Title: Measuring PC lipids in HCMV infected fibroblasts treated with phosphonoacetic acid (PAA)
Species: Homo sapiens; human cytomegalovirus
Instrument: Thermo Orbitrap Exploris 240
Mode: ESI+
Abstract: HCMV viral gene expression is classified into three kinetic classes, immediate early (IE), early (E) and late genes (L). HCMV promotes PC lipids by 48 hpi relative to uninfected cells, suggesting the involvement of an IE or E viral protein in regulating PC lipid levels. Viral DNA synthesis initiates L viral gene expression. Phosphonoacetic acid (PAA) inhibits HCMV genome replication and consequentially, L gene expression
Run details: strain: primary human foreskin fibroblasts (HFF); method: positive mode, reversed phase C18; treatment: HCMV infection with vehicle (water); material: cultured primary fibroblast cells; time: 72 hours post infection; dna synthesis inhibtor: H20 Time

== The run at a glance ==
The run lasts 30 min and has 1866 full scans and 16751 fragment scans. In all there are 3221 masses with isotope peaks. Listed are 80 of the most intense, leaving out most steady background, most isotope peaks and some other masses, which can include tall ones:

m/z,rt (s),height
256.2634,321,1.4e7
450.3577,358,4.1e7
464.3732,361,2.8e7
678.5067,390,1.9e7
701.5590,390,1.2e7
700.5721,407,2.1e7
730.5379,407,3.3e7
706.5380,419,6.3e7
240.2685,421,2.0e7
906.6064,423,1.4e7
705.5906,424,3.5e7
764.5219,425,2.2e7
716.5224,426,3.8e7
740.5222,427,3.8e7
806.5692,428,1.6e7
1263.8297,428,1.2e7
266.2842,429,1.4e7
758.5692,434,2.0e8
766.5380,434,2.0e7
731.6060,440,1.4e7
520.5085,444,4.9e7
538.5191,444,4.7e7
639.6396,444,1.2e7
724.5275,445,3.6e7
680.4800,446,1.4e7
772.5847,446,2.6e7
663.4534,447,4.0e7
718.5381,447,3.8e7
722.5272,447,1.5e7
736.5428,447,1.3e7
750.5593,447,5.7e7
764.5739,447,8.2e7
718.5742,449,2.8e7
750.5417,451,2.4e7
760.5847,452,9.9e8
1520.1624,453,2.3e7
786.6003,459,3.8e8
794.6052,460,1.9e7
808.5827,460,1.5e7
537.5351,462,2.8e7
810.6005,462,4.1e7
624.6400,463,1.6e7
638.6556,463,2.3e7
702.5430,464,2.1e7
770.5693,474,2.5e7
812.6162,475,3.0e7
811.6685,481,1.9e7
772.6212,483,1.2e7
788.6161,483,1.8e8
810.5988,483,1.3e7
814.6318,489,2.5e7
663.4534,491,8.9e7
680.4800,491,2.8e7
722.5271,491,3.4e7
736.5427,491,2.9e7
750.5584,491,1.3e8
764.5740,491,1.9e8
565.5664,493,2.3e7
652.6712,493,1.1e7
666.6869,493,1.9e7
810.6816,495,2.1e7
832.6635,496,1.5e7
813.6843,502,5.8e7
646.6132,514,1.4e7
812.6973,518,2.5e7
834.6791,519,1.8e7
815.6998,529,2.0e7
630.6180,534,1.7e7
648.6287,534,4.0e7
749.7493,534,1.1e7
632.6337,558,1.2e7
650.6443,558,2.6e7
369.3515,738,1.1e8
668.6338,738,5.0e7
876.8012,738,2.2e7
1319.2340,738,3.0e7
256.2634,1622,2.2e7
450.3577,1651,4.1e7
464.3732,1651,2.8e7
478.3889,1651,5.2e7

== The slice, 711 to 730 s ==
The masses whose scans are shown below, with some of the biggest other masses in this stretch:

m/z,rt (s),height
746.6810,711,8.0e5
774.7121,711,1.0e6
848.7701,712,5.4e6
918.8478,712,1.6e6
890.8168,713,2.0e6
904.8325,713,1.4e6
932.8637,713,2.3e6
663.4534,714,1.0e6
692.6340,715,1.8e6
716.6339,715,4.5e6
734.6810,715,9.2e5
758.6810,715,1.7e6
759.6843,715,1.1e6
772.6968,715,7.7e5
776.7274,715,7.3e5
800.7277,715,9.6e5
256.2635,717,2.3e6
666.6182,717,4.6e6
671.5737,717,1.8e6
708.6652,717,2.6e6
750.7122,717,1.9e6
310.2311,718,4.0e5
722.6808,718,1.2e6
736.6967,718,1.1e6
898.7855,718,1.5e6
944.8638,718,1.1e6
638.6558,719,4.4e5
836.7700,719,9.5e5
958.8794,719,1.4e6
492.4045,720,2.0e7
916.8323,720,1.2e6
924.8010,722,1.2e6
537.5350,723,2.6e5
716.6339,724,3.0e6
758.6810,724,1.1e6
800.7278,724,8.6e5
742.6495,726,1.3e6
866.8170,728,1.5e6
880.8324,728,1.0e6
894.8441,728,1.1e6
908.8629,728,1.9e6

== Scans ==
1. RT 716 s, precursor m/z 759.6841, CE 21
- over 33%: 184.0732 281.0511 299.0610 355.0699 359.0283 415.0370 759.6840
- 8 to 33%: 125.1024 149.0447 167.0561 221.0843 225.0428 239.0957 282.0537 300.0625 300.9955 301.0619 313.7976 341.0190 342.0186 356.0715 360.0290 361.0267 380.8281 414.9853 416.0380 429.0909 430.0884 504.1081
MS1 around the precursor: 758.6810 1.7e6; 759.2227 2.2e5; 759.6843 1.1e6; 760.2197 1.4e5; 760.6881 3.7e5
Formula: undetermined. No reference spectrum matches.

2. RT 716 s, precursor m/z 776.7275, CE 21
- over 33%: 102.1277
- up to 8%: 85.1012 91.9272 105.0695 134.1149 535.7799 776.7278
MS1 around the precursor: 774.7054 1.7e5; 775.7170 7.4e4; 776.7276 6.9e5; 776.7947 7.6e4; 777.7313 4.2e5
Formula: undetermined. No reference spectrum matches.

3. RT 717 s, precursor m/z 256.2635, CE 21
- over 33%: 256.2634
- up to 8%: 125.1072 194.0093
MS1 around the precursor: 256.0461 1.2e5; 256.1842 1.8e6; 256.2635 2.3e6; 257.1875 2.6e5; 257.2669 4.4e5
Ion formula C16H34NO+; adduct and structure open. May be an in-source fragment.

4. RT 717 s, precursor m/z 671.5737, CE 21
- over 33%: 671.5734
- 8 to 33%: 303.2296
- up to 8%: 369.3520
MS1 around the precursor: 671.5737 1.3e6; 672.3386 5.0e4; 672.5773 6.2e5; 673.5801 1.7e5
A weak lead: CE 18:2, C45H76O2, [M+Na]+.
Peak assignments: 671.5734 C45H76NaO2+ (precursor); 369.3520 C27H45+; 303.2296 C18H32NaO2+

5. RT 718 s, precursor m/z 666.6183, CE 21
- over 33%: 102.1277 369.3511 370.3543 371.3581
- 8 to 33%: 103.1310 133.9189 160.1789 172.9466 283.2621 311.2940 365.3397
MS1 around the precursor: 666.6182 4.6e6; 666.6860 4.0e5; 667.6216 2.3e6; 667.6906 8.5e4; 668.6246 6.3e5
Comes out with scan 4, and together they fit one molecule, C45H76O2, as [M+Na]+ there and [M+NH4]+ here. So this ion is probably C45H80NO2+.

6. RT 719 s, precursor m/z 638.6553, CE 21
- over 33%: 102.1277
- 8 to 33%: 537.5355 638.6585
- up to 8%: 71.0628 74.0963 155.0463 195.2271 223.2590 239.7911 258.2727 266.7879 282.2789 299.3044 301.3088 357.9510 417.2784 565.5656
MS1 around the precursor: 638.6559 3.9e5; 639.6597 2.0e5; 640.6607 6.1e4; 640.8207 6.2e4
Formula candidates: C40H84N3O2+ 0.24. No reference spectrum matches.

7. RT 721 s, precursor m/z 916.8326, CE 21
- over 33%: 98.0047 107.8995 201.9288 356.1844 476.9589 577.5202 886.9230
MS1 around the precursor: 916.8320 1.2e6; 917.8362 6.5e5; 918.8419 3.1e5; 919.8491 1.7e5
Best ion formula, uncertain: C58H110NO6+.

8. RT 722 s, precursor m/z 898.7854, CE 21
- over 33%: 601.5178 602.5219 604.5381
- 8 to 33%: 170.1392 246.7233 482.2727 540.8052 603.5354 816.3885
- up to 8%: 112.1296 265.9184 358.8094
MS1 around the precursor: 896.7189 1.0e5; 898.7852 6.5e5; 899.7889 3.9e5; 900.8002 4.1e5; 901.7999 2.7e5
Ion formula C57H104NO6+; adduct and structure open.

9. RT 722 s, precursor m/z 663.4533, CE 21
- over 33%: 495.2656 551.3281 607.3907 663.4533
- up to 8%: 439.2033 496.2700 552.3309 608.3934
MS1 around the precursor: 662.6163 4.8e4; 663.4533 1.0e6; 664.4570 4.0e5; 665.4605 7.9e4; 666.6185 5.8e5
Likely Tris(2,4-di-tert-butylphenyl)phosphate, CC(C)(C)c1ccc(OP(=O)(Oc2ccc(C(C)(C)C)cc2C(C)(C)C)Oc2ccc(C(C)(C)C)cc2C(C)(C)C)c(C(C)(C)C)c1 (C42H63O4P, [M+H]+). Class: Organic phosphoric acids and derivatives.
Candidates for C42H63O4P [M+H]+, with the chance of each: Tris(2,4-di-tert-butylphenyl)phosphate, CC(C)(C)c1ccc(OP(=O)(Oc2ccc(C(C)(C)C)cc2C(C)(C)C)Oc2ccc(C(C)(C)C)cc2C(C)(C)C)c(C(C)(C)C)c1, p=0.81; not listed, p=0.19
Peak assignments: 663.4533 C42H64O4P+ (precursor); 607.3907 C38H56O4P+ loss of C4H8; 551.3281 C34H48O4P+; 495.2656 C30H40O4P+; 439.2033 C26H32O4P+

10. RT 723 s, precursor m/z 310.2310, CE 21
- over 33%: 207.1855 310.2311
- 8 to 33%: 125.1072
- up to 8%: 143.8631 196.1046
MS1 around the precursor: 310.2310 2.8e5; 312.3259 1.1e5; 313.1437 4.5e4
Best ion formula, uncertain: C17H32N3S+.
Candidates for C17H31N3S [M+H]+, with the chance of each: N,N'-dicyclohexylthiomorpholine-4-carboximidamide, C1CCC(N=C(NC2CCCCC2)N2CCSCC2)CC1, p=0.14; not listed, p=0.86
Peak assignments: 310.2311 C17H32N3S+ (precursor); 207.1855 C13H23N2+; 125.1072 C7H13N2+

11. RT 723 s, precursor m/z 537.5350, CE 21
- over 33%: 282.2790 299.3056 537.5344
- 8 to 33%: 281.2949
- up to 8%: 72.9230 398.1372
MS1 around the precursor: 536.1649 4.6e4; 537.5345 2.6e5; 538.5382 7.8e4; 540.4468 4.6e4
Tentatively N-[2-(hexadecanoylamino)ethyl]hexadecanamide, CCCCCCCCCCCCCCCC(=O)NCCNC(=O)CCCCCCCCCCCCCCC or a related isomer (C34H68N2O2, [M+H]+). Class: Fatty Acyls.
Candidates for C34H68N2O2 [M+H]+, with the chance of each: N-[2-(hexadecanoylamino)ethyl]hexadecanamide, CCCCCCCCCCCCCCCC(=O)NCCNC(=O)CCCCCCCCCCCCCCC, p=0.40; not listed, p=0.60
Peak assignments: 537.5344 C34H69N2O2+ (precursor); 299.3056 C18H39N2O+; 282.2790 C18H36NO+; 281.2949 C18H37N2+

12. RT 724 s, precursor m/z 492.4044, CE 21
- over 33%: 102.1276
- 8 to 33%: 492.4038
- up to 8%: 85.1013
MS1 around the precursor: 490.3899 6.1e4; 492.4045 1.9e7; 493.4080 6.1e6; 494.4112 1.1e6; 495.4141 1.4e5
[M+H]+ of C30H53NO4; best candidate, uncertain: CCCCCCNC(=O)CCC(C)C1CCC2C3C(O)CC4CC(O)CCC4(C)C3CC(O)C12C.
Candidates for C30H53NO4 [M+H]+, with the chance of each: CCCCCCNC(=O)CCC(C)C1CCC2C3C(O)CC4CC(O)CCC4(C)C3CC(O)C12C, p=0.51; CCCCCCNC(=O)CCC(C)C1CCC2C3C(O)C(O)C4CC(O)CCC4(C)C3CCC12C (in silico), p=0.04; not listed, p=0.45
Peak assignments: 492.4038 C30H54NO4+ (precursor); 102.1276 C6H16N+

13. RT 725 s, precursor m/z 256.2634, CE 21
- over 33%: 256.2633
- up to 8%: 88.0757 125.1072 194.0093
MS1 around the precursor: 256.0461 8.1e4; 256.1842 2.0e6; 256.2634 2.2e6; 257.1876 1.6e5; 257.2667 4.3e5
Ion formula C16H34NO+; adduct and structure open. May be an in-source fragment.

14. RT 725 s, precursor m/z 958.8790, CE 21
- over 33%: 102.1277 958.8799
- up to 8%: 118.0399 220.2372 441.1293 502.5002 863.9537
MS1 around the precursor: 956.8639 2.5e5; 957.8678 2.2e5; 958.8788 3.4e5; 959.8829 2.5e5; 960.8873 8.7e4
Best ion formula, uncertain: C61H116NO6+. This scan alone may not settle the call.

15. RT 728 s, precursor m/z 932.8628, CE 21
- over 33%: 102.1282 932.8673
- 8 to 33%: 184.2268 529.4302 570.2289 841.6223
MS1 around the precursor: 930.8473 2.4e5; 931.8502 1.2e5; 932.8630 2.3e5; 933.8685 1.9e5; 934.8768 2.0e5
Best ion formula, uncertain: C59H114NO6+. This scan alone may not settle the call.

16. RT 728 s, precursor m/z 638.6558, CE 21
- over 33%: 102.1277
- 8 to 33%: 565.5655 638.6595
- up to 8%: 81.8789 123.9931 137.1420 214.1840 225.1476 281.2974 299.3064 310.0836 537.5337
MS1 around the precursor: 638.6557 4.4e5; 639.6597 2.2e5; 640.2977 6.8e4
Formula candidates: C40H84N3O2+ 0.44. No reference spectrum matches.

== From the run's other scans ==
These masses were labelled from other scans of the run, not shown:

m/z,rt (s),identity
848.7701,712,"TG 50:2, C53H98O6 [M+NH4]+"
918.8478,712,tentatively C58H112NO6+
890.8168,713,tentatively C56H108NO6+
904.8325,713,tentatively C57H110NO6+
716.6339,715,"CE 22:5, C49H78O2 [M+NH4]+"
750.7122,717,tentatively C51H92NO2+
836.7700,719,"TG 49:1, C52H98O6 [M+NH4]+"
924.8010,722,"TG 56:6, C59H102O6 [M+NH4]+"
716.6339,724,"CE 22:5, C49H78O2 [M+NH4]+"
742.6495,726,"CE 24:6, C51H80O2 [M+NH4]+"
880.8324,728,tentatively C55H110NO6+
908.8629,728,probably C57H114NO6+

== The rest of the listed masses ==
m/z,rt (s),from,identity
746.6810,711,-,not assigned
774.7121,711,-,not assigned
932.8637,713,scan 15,tentatively C59H114NO6+
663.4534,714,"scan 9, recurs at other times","likely Tris(2,4-di-tert-butylphenyl)phosphate, C42H63O4P [M+H]+, usually a lab contaminant (perhaps background, or a peak's tail)"
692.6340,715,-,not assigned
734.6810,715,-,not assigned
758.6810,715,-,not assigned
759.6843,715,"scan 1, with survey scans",probably an isotope peak of 758.6810
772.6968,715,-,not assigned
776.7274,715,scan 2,not assigned
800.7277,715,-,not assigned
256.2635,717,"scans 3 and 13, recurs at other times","probably C16H34NO+ (perhaps background, or a peak's tail)"
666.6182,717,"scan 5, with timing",probably [M+NH4]+ of the molecule that gives 671.5737 (tentatively CE 18:2)
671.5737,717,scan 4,"tentatively CE 18:2, C45H76O2 [M+Na]+"
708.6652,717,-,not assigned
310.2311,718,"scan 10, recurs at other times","tentatively C17H32N3S+ (perhaps background, or a peak's tail)"
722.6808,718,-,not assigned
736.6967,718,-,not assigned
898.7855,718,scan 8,probably C57H104NO6+
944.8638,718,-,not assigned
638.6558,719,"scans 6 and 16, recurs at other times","not assigned (perhaps background, or a peak's tail)"
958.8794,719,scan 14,tentatively C61H116NO6+
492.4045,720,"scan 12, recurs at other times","tentatively CCCCCCNC(=O)CCC(C)C1CCC2C3C(O)CC4CC(O)CCC4(C)C3CC(O)C12C, C30H53NO4 [M+H]+ (perhaps background, or a peak's tail)"
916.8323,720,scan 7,tentatively C58H110NO6+
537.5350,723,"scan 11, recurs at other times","tentatively N-[2-(hexadecanoylamino)ethyl]hexadecanamide or an isomer, C34H68N2O2 [M+H]+, usually a lab contaminant (perhaps background, or a peak's tail)"
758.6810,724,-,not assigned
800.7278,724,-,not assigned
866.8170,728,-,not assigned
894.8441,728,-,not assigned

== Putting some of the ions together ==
- At 717 s, 2 masses probably come from one molecule, tentatively CE 18:2 (C45H76O2): 671.5737 [M+Na]+ and 666.6182 [M+NH4]+.